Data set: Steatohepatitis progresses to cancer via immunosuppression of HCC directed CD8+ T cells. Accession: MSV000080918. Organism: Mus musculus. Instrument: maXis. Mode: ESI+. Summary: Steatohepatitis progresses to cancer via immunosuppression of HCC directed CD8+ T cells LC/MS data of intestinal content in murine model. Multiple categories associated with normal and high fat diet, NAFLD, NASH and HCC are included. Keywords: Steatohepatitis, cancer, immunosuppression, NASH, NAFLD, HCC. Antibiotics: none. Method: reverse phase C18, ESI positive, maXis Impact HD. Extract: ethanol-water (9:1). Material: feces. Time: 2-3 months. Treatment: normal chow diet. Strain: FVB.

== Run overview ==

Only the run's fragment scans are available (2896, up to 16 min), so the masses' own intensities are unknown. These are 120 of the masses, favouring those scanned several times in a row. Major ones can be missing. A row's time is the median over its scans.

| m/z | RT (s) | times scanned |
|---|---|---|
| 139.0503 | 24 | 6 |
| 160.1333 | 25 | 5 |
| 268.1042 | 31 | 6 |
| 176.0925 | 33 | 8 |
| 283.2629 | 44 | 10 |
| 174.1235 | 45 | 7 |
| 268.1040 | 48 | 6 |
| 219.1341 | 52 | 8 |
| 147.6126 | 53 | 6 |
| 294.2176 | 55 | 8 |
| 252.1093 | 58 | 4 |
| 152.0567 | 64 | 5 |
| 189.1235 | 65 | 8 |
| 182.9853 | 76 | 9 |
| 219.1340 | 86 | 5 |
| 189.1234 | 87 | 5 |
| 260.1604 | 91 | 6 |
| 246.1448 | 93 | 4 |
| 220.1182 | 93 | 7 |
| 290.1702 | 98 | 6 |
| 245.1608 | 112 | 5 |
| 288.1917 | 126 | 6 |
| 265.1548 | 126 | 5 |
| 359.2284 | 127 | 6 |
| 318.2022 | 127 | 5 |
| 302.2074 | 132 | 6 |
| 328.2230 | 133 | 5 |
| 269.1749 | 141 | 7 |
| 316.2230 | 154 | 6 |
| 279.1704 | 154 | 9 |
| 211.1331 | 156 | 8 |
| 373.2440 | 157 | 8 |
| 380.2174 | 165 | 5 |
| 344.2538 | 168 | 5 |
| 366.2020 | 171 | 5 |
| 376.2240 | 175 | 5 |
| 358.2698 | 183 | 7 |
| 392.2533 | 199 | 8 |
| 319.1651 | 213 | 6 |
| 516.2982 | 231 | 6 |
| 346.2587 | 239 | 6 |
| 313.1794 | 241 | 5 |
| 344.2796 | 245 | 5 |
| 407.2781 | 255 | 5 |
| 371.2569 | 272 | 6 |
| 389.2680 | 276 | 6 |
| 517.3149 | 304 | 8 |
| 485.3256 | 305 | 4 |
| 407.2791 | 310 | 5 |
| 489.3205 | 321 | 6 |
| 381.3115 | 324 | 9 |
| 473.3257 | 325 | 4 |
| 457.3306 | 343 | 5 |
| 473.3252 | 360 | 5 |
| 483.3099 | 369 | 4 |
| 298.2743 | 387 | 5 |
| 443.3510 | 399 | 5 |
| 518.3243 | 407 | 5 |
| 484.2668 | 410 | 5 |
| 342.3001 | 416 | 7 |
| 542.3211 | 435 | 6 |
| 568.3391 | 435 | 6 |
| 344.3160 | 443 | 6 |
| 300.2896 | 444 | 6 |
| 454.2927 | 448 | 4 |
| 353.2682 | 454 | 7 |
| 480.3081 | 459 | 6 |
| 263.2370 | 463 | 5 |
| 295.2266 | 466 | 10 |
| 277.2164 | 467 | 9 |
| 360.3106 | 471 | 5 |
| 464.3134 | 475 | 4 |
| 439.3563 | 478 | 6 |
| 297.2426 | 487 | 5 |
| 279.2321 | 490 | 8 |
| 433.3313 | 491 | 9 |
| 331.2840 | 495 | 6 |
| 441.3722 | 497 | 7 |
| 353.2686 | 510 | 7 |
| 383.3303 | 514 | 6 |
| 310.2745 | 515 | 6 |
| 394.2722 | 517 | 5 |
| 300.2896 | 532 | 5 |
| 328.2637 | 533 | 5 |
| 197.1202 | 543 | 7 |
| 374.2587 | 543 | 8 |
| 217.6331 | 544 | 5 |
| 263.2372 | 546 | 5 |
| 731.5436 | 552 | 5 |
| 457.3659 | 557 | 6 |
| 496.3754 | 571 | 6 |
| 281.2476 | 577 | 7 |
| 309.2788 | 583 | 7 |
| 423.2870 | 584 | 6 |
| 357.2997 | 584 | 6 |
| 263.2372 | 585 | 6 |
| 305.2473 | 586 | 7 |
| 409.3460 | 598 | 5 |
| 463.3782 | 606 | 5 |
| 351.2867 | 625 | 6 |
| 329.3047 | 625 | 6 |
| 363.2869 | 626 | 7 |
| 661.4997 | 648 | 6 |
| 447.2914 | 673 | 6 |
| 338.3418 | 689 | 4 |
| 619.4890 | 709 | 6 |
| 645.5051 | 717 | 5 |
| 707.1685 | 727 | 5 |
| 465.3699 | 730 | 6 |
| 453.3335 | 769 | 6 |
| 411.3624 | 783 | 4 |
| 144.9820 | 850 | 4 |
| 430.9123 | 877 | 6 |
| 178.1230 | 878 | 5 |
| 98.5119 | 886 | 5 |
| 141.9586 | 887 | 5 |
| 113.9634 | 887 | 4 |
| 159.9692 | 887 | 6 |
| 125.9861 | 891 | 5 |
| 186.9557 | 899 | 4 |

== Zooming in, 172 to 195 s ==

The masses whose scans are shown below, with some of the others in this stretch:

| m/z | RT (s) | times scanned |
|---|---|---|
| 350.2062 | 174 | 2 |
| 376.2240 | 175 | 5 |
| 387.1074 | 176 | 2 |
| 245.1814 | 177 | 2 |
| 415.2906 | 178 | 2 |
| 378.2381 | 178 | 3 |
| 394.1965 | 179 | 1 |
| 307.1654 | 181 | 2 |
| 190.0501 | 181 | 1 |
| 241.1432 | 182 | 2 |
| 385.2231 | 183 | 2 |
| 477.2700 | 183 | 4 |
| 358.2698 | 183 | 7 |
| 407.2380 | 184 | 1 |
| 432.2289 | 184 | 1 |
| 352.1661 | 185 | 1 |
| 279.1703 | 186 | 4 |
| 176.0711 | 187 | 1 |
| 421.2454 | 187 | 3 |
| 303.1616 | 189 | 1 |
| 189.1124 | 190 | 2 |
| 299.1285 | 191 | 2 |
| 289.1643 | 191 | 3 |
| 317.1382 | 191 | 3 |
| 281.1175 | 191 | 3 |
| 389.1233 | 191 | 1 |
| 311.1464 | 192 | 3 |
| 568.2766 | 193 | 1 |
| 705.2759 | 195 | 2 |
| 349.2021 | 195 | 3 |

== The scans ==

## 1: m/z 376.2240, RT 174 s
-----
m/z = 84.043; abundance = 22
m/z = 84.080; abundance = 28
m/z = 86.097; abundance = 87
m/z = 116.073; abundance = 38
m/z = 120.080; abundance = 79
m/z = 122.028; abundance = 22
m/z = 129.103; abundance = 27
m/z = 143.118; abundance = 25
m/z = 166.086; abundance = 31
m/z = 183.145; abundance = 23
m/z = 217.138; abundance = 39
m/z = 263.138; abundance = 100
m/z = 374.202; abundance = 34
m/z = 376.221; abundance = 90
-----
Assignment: Ion C20H30N3O4+, likely [M+H]+ of C20H29N3O4; structure open. A better scan would help confirm this.
Assigned peaks:
- 376.221 C20H30N3O4+ precursor
- 263.138 C14H19N2O3+
- 166.086 C9H12NO2+
- 143.118 C7H15N2O+
- 129.103 C6H13N2O+
- 120.080 C8H10N+
- 86.097 C5H12N+
- 84.080 C5H10N+
Chance of each structure for C20H29N3O4 [M+H]+:
- Phe-Pro-Ile, CCC(C)C(NC(=O)C1CCCN1C(=O)C(N)Cc1ccccc1)C(=O)O 0.15
- Leu-Phe-Pro, CC(C)CC(N)C(=O)NC(Cc1ccccc1)C(=O)N1CCCC1C(=O)O 0.07
- Ile-Phe-Pro, CCC(C)C(N)C(=O)NC(Cc1ccccc1)C(=O)N1CCCC1C(=O)O 0.04
- other 0.74

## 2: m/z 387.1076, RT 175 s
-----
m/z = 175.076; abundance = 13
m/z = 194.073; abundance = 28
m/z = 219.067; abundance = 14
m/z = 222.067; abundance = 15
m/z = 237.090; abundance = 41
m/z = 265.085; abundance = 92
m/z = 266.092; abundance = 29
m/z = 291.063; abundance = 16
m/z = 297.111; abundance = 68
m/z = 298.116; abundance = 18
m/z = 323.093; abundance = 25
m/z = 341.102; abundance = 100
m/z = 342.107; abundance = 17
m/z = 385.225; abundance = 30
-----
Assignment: Ion C20H19O8+, likely [M+H]+ of C20H18O8; structure open. A better scan would help confirm this.
Assigned peaks:
- 341.102 C19H17O6+
- 323.093 C19H15O5+
- 297.111 C18H17O4+
- 265.085 C17H13O3+
- 237.090 C16H13O2+
- 222.067 C15H10O2+•
- 194.073 C14H10O+•
- 175.076 C11H11O2+
Chance of each structure for C20H18O8 [M+H]+:
- Terphenolide, COc1cc(-c2ccc(O)cc2)c(OC)c(O)c1C1=CC(=O)OC1CC(=O)O 0.08
- DCA-CC, COc1cc(C2Oc3c(OC)cc(C=CC(=O)O)cc3C2C(=O)O)ccc1O 0.06
- COc1cc(C=C(C(=O)O)C(=Cc2ccc(O)c(OC)c2)C(=O)O)ccc1O 0.04
- other 0.82

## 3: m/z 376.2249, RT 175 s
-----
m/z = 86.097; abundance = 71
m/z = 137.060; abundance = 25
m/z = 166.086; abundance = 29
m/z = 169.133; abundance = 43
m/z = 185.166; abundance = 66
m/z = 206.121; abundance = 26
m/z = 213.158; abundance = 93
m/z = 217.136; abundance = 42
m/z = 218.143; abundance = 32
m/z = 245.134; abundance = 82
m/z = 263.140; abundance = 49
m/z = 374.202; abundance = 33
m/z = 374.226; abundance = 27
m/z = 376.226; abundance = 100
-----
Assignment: Small ions: 86.097 C5H12N+. Commonly read as 86.097 (leucine or isoleucine immonium), though other structures fit.

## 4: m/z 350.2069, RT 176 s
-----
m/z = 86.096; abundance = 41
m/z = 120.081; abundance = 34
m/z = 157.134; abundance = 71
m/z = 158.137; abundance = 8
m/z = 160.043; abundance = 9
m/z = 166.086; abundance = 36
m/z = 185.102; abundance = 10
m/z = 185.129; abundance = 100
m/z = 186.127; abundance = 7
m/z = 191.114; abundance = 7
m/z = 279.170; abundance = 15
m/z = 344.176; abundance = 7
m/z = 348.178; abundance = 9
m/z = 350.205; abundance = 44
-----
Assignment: Tentatively Ala-Leu-Phe, CC(C)CC(NC(=O)C(C)N)C(=O)NC(Cc1ccccc1)C(=O)O or a related isomer (C18H27N3O4, [M+H]+). Class: Polypeptides.
Assigned peaks:
- 350.205 C18H28N3O4+ precursor
- 279.170 C15H23N2O3+
- 185.129 C9H17N2O2+
- 166.086 C9H12NO2+
- 157.134 C8H17N2O+
- 120.081 C8H10N+
- 86.096 C5H12N+
Chance of each structure for C18H27N3O4 [M+H]+:
- Ala-Leu-Phe, CC(C)CC(NC(=O)C(C)N)C(=O)NC(Cc1ccccc1)C(=O)O 0.40
- Ala-Ile-Phe, CCC(C)C(NC(=O)C(C)N)C(=O)NC(Cc1ccccc1)C(=O)O 0.04
- Ala-Phe-Leu, CC(C)CC(NC(=O)C(Cc1ccccc1)NC(=O)C(C)N)C(=O)O 0.03
- other 0.53

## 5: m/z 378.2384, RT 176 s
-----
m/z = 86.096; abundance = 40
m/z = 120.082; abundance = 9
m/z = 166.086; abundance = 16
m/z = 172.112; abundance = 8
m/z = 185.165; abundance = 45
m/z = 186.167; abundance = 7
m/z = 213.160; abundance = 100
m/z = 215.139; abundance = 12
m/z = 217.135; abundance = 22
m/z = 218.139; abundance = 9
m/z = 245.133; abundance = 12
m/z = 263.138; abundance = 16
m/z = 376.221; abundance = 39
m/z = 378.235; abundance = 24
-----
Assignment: Ion C20H32N3O4+, likely [M+H]+ of C20H31N3O4; structure open. Class: Polypeptides.
Assigned peaks:
- 378.235 C20H32N3O4+ precursor
- 263.138 C14H19N2O3+
- 245.133 C19H17+
- 215.139 C10H19N2O3+
- 213.160 C11H21N2O2+
- 185.165 C10H21N2O+
- 172.112 C12H14N+
- 166.086 C9H12NO2+
- 86.096 C5H12N+
Chance of each structure for C20H31N3O4 [M+H]+:
- Leu-Val-Phe, CC(C)CC(N)C(=O)NC(C(=O)NC(Cc1ccccc1)C(=O)O)C(C)C 0.15
- Ile-Val-Phe, CCC(C)C(N)C(=O)NC(C(=O)NC(Cc1ccccc1)C(=O)O)C(C)C 0.08
- Val-Ile-Phe, CCC(C)C(NC(=O)C(N)C(C)C)C(=O)NC(Cc1ccccc1)C(=O)O 0.05
- Val-Leu-Phe, CC(C)CC(NC(=O)C(N)C(C)C)C(=O)NC(Cc1ccccc1)C(=O)O 0.04
- other 0.68

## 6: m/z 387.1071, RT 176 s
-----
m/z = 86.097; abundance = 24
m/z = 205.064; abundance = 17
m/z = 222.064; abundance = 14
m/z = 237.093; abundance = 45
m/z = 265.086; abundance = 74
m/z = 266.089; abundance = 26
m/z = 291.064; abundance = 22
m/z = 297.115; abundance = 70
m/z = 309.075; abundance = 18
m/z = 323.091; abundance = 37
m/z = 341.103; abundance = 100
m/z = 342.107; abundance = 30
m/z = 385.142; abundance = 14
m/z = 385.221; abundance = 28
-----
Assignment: Neutral losses: CH2O2 to 341.103, CH2O2 + H2O to 323.091. Small ions: 86.097 C5H12N+. Commonly read as 86.097 (leucine or isoleucine immonium), though other structures fit.

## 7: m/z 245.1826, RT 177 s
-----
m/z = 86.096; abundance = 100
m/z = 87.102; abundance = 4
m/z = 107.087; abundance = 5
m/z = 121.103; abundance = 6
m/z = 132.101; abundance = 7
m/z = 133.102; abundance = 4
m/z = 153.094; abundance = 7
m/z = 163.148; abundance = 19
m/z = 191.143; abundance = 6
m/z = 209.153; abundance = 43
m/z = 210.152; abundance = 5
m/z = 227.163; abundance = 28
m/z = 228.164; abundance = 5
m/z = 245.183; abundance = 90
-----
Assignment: Unassigned.

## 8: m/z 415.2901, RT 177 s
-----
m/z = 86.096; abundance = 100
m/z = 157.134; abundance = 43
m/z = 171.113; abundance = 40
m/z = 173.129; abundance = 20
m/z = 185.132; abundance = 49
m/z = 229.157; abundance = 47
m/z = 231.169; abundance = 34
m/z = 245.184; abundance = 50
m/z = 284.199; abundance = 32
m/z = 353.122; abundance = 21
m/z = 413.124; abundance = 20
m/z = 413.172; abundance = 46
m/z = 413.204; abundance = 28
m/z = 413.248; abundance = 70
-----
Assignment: Small ions: 157.134 C8H17N2O+, 86.096 C5H12N+. Commonly read as 86.096 (leucine or isoleucine immonium), though other structures fit.

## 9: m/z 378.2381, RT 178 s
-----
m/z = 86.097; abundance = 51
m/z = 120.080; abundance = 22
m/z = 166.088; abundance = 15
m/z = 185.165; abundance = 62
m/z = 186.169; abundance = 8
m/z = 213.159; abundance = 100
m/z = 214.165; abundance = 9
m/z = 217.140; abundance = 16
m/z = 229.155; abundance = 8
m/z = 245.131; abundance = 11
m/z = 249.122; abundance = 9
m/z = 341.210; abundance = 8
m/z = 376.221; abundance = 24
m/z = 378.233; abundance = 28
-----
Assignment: Tentative composition C20H32N3O4+. A better scan would help confirm this.
Assigned peaks:
- 245.131 C19H17+
- 229.155 C11H21N2O3+
- 213.159 C11H21N2O2+
- 185.165 C10H21N2O+
- 86.097 C5H12N+
Chance of each structure for C20H31N3O4 [M+H]+:
- Val-Ile-Phe, CCC(C)C(NC(=O)C(N)C(C)C)C(=O)NC(Cc1ccccc1)C(=O)O 0.07
- Ile-Val-Phe, CCC(C)C(N)C(=O)NC(C(=O)NC(Cc1ccccc1)C(=O)O)C(C)C 0.04
- Val-Leu-Phe, CC(C)CC(NC(=O)C(N)C(C)C)C(=O)NC(Cc1ccccc1)C(=O)O 0.03
- Leu-Val-Phe, CC(C)CC(N)C(=O)NC(C(=O)NC(Cc1ccccc1)C(=O)O)C(C)C 0.03
- other 0.83

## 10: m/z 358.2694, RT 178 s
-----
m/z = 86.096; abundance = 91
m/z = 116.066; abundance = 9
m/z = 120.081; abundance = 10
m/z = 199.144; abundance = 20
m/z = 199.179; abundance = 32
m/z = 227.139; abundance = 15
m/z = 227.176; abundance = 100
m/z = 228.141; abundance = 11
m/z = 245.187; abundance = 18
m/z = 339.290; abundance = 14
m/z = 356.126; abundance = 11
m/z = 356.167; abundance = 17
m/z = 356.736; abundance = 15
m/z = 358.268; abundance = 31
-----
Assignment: Ion C18H36N3O4+, likely [M+H]+ of C18H35N3O4; structure open.
Assigned peaks:
- 358.268 C18H36N3O4+ precursor
- 245.187 C12H25N2O3+
- 227.176 C12H23N2O2+
- 227.139 C11H19N2O3+
- 199.144 C10H19N2O2+
- 120.081 C8H10N+
- 86.096 C5H12N+
Chance of each structure for C18H35N3O4 [M+H]+:
- Leu-leu-leu, CC(C)CC(N)C(=O)NC(CC(C)C)C(=O)NC(CC(C)C)C(=O)O 0.19
- Ile-Ile-Ile, CCC(C)C(N)C(=O)NC(C(=O)NC(C(=O)O)C(C)CC)C(C)CC 0.09
- Leu-Leu-Ile, CCC(C)C(NC(=O)C(CC(C)C)NC(=O)C(N)CC(C)C)C(=O)O 0.07
- Leu-Ile-Ile, CCC(C)C(NC(=O)C(NC(=O)C(N)CC(C)C)C(C)CC)C(=O)O 0.07
- Ile-Ile-Leu, CCC(C)C(N)C(=O)NC(C(=O)NC(CC(C)C)C(=O)O)C(C)CC 0.04
- other 0.54

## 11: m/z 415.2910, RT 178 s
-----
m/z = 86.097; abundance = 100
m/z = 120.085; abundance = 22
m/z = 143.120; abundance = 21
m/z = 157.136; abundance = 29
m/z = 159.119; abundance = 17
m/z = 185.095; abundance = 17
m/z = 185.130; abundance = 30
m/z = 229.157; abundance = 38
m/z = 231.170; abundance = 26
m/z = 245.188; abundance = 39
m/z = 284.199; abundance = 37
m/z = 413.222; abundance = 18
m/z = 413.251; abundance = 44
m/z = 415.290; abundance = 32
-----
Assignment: Tentative composition C20H39N4O5+. A better scan would help confirm this.

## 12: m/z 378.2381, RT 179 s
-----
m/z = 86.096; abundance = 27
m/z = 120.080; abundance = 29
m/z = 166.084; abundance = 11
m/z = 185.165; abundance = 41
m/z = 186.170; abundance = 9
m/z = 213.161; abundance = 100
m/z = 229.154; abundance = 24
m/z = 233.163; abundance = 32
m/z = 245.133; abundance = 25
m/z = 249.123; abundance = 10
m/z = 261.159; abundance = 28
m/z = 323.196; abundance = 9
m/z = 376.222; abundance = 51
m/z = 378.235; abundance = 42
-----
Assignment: Ion C20H32N3O4+, likely [M+H]+ of C20H31N3O4; structure open. Class: Polypeptides.
Assigned peaks:
- 378.235 C20H32N3O4+ precursor
- 323.196 C17H27N2O4+
- 261.159 C15H21N2O2+
- 249.123 C13H17N2O3+
- 245.133 C19H17+
- 229.154 C11H21N2O3+
- 213.161 C11H21N2O2+
- 185.165 C10H21N2O+
- 120.080 C8H10N+
- 86.096 C5H12N+
Chance of each structure for C20H31N3O4 [M+H]+:
- Leu-Val-Phe, CC(C)CC(N)C(=O)NC(C(=O)NC(Cc1ccccc1)C(=O)O)C(C)C 0.15
- Ile-Val-Phe, CCC(C)C(N)C(=O)NC(C(=O)NC(Cc1ccccc1)C(=O)O)C(C)C 0.08
- Val-Ile-Phe, CCC(C)C(NC(=O)C(N)C(C)C)C(=O)NC(Cc1ccccc1)C(=O)O 0.05
- Val-Leu-Phe, CC(C)CC(NC(=O)C(N)C(C)C)C(=O)NC(Cc1ccccc1)C(=O)O 0.04
- other 0.68

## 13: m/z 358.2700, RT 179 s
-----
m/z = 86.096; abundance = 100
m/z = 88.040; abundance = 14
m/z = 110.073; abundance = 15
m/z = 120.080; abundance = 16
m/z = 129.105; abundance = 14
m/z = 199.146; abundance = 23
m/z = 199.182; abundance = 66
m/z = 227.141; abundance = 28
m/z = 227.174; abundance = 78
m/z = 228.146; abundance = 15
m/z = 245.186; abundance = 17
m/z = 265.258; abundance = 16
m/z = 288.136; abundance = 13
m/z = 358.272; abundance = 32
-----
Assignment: Tentative composition C18H36N3O4+.
Assigned peaks:
- 358.272 C18H36N3O4+ precursor
- 245.186 C12H25N2O3+
- 227.174 C12H23N2O2+
- 199.182 C11H23N2O+
- 120.080 C8H10N+
- 88.040 C3H6NO2+
- 86.096 C5H12N+
Chance of each structure for C18H35N3O4 [M+H]+:
- Leu-leu-leu, CC(C)CC(N)C(=O)NC(CC(C)C)C(=O)NC(CC(C)C)C(=O)O 0.15
- Ile-Ile-Ile, CCC(C)C(N)C(=O)NC(C(=O)NC(C(=O)O)C(C)CC)C(C)CC 0.07
- Leu-Ile-Ile, CCC(C)C(NC(=O)C(NC(=O)C(N)CC(C)C)C(C)CC)C(=O)O 0.06
- Leu-Leu-Ile, CCC(C)C(NC(=O)C(CC(C)C)NC(=O)C(N)CC(C)C)C(=O)O 0.06
- Ile-Leu-Leu, CCC(C)C(N)C(=O)NC(CC(C)C)C(=O)NC(CC(C)C)C(=O)O 0.04
- other 0.62

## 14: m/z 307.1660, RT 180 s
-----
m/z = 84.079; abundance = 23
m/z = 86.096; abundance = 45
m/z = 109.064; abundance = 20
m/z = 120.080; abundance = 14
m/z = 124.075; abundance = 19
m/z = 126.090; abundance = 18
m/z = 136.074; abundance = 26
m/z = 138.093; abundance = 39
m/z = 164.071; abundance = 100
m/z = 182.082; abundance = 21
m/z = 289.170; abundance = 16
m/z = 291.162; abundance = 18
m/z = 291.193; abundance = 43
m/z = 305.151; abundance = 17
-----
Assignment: Small ions: 86.096 C5H12N+. Commonly read as 86.096 (leucine or isoleucine immonium), though other structures fit.

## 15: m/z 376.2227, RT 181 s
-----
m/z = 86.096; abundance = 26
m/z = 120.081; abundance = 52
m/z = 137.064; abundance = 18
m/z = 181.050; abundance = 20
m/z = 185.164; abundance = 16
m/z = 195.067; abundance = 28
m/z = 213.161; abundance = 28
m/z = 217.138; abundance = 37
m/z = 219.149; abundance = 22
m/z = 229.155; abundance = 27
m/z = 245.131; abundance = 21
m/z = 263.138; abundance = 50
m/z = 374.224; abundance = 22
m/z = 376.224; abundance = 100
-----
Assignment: Tentative composition C20H30N3O4+.
Assigned peaks:
- 376.224 C20H30N3O4+ precursor
- 263.138 C14H19N2O3+
- 229.155 C11H21N2O3+
- 219.149 C13H19N2O+
- 213.161 C11H21N2O2+
- 195.067 C13H9NO+•
- 185.164 C10H21N2O+
- 181.050 C9H9O4+
- 120.081 C8H10N+
- 86.096 C5H12N+
Chance of each structure for C20H29N3O4 [M+H]+:
- Phe-Pro-Ile, CCC(C)C(NC(=O)C1CCCN1C(=O)C(N)Cc1ccccc1)C(=O)O 0.15
- Leu-Pro-Phe, CC(C)CC(N)C(=O)N1CCCC1C(=O)NC(Cc1ccccc1)C(=O)O 0.05
- Pro-Phe-Ile, CCC(C)C(NC(=O)C(Cc1ccccc1)NC(=O)C1CCCN1)C(=O)O 0.05
- Ile-Phe-Pro, CCC(C)C(N)C(=O)NC(Cc1ccccc1)C(=O)N1CCCC1C(=O)O 0.04
- other 0.71

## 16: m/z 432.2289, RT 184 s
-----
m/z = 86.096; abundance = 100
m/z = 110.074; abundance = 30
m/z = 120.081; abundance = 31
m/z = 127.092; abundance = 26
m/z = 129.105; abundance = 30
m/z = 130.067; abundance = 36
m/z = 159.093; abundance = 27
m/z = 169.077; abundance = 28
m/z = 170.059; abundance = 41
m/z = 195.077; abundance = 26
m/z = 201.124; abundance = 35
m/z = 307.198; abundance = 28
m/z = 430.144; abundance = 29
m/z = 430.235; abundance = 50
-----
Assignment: Small ions: 120.081 C8H10N+, 86.096 C5H12N+. Commonly read as 120.081 (phenylalanine immonium), though other structures fit.

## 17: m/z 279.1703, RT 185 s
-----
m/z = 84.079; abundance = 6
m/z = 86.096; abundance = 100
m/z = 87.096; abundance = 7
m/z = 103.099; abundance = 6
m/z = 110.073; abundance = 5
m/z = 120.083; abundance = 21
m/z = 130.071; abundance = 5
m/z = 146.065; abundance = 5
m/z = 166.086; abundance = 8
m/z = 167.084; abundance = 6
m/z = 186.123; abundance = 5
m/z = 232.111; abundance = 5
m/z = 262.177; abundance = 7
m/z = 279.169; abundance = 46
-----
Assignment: Ion C15H23N2O3+, likely [M+H]+ of C15H22N2O3; structure open. Class: Carboxylic acids and derivatives.
Assigned peaks:
- 279.169 C15H23N2O3+ precursor
- 166.086 C9H12NO2+
- 86.096 C5H12N+
Chance of each structure for C15H22N2O3 [M+H]+:
- H-Leu-Phe-OH, CC(C)CC(N)C(=O)NC(Cc1ccccc1)C(=O)O 0.20
- H-Ile-Phe, CCC(C)C(N)C(=O)NC(Cc1ccccc1)C(=O)O 0.04
- other 0.76

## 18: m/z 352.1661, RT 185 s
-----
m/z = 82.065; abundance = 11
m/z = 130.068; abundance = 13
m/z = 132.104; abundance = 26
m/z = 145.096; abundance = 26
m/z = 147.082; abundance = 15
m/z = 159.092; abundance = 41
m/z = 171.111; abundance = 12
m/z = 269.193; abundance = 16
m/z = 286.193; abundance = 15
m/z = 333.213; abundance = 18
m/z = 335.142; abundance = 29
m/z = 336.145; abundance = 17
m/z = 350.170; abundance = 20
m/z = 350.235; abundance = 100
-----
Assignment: Ion formula C20H22N3O3+; adduct and structure open. A better scan would help confirm this.

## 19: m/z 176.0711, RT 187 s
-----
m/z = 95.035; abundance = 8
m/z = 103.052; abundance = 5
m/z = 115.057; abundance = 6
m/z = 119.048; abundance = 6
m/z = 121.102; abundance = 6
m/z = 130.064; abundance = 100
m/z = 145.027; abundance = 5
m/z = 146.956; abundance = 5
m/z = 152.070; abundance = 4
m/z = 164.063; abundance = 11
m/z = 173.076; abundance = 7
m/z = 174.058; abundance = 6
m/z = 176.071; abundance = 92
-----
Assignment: Ion C10H10NO2+, likely [M+H]+ of C10H9NO2; structure open.
Assigned peaks:
- 176.071 C10H10NO2+ precursor
- 130.064 C9H8N+

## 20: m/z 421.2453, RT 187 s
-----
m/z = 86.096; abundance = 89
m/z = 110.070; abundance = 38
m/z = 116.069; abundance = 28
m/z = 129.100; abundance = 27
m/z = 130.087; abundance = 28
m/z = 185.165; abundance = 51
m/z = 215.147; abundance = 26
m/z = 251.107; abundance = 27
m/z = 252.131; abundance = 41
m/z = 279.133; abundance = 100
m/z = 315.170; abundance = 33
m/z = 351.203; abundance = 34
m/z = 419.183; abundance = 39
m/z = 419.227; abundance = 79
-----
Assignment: Small ions: 130.087 C6H12NO2+, 86.096 C5H12N+. Commonly read as 86.096 (leucine or isoleucine immonium), though other structures fit.

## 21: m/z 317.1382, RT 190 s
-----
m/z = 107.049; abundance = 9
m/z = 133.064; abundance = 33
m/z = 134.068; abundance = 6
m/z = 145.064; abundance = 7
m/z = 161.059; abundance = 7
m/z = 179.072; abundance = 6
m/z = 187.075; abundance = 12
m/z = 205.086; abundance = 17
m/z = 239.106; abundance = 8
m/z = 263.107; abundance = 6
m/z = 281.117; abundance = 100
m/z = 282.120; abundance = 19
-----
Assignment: Ion C18H21O5+, likely [M+H]+ of C18H20O5; structure open.
Assigned peaks:
- 281.117 C18H17O3+
- 263.107 C18H15O2+
- 239.106 C16H15O2+
- 205.086 C12H13O3+
- 187.075 C12H11O2+
- 161.059 C10H9O2+
- 145.064 C10H9O+
- 133.064 C9H9O+
- 107.049 C7H7O+

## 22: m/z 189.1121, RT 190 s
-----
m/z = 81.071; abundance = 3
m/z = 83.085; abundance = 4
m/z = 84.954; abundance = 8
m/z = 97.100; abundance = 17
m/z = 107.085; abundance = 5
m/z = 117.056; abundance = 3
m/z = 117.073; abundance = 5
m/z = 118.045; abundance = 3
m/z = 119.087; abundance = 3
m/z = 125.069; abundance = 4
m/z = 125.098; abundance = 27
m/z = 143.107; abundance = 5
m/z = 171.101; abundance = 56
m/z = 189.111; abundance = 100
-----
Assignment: [M+H]+ of C9H16O4; best candidate, uncertain: Azelaic acid, O=C(O)CCCCCCCC(=O)O. Class: Fatty Acyls.
Assigned peaks:
- 189.111 C9H17O4+ precursor
- 171.101 C9H15O3+
- 143.107 C8H15O2+
- 107.085 C8H11+
- 83.085 C6H11+
- 81.071 C6H9+
Chance of each structure for C9H16O4 [M+H]+:
- Azelaic acid, O=C(O)CCCCCCCC(=O)O 0.66
- other 0.34

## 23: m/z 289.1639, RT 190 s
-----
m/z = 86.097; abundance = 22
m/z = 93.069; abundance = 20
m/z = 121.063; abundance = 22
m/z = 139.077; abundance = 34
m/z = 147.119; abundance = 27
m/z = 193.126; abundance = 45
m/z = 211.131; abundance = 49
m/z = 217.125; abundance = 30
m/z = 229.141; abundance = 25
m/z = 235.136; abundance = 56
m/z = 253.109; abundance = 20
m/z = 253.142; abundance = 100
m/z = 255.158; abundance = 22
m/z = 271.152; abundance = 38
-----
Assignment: Neutral losses: 2 H2O to 253.142. Small ions: 86.097 C5H12N+. Commonly read as 86.097 (leucine or isoleucine immonium), though other structures fit.

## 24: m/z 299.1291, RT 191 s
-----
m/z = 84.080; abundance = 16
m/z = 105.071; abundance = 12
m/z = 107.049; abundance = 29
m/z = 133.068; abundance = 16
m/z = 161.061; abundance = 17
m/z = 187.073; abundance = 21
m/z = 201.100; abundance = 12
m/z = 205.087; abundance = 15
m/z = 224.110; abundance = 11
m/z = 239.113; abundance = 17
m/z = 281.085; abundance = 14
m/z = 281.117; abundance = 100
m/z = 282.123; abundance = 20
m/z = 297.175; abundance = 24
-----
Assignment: Comes out with scan 21, and together they fit one molecule, C18H20O5, as [M+H]+ there and [M+H-H2O]+ here. Without that clue: Small ions: 84.080 C5H10N+. Commonly read as 84.080 (lysine or pipecolate immonium), though other structures fit.

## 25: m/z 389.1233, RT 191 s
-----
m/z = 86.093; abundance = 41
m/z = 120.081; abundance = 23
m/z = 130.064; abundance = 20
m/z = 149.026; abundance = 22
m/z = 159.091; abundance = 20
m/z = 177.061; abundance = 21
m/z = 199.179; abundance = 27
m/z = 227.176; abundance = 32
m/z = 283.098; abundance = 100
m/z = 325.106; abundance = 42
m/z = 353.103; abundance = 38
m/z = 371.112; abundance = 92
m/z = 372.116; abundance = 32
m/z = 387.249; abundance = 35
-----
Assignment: Neutral losses: H2O to 371.112, 2 H2O to 353.103, CH2O2 + H2O to 325.106. Small ions: 120.081 C8H10N+. Commonly read as 120.081 (phenylalanine immonium), though other structures fit.

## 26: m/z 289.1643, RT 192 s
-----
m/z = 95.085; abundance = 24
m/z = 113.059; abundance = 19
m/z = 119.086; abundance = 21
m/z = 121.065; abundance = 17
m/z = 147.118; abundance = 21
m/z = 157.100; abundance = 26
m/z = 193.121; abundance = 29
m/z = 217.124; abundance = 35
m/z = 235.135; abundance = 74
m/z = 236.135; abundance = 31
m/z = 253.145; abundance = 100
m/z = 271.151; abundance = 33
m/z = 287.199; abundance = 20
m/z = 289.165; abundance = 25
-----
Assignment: Tentative composition C14H25O6+.

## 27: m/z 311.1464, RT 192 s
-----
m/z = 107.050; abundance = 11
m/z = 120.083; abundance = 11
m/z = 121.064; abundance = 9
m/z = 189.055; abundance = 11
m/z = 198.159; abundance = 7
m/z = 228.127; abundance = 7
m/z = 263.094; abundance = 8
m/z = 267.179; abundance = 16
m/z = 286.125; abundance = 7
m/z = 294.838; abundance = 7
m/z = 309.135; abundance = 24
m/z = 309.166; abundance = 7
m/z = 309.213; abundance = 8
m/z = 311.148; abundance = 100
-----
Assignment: Tentative composition C14H24NaO6+. This ion alone may not settle the call.

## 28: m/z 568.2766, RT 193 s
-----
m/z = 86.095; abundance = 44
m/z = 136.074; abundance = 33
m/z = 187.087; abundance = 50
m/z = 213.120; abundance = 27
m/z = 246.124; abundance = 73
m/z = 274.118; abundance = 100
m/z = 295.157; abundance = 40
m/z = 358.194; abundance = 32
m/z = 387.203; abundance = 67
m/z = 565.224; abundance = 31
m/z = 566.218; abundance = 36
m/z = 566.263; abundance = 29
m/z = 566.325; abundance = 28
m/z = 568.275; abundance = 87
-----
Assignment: Tentative composition C29H38N5O7+.
Assigned peaks:
- 568.275 C29H38N5O7+ precursor
- 387.203 C20H27N4O4+
- 358.194 C25H26O2+•
- 295.157 C19H21NO2+•
- 274.118 C14H16N3O3+
- 246.124 C13H16N3O2+
- 213.120 C5H17N4O5+
- 187.087 C11H11N2O+

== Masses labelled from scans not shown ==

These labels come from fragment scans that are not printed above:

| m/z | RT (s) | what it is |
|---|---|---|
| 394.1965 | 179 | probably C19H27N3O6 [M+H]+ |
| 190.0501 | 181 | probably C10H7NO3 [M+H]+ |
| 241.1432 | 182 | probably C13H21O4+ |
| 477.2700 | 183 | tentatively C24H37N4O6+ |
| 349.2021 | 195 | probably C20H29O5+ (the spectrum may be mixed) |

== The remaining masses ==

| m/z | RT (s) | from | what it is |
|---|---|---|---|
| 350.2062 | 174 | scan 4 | tentatively Ala-Leu-Phe or an isomer, C18H27N3O4 [M+H]+ |
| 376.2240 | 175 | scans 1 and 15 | probably C20H29N3O4 [M+H]+ |
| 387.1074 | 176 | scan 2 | probably C20H18O8 [M+H]+ |
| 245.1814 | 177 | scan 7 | unassigned |
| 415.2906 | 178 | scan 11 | tentatively C20H39N4O5+ |
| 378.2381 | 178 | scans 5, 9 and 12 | probably C20H31N3O4 [M+H]+ |
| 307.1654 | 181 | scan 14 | unassigned |
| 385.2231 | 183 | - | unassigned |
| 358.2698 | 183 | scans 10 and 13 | probably C18H35N3O4 [M+H]+ |
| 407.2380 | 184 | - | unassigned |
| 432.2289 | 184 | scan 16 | unassigned |
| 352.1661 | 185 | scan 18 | probably C20H22N3O3+ |
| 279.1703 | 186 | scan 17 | probably C15H22N2O3 [M+H]+ |
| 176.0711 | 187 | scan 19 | probably C10H9NO2 [M+H]+ |
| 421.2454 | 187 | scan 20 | unassigned |
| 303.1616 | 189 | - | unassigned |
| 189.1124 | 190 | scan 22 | tentatively Azelaic acid, C9H16O4 [M+H]+ |
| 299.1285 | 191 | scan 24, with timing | probably [M+H-H2O]+ of the molecule that gives 317.1382 (C18H20O5) |
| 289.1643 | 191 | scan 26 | tentatively C14H25O6+ |
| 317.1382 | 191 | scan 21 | probably C18H20O5 [M+H]+ |
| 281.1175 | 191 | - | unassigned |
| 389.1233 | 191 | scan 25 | unassigned |
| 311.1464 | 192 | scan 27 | tentatively C14H24NaO6+ |
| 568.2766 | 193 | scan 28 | tentatively C29H38N5O7+ |
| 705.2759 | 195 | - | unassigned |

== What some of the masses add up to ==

- At 191 s, 2 masses probably come from one molecule, C18H20O5: 317.1382 [M+H]+ and 299.1285 [M+H-H2O]+.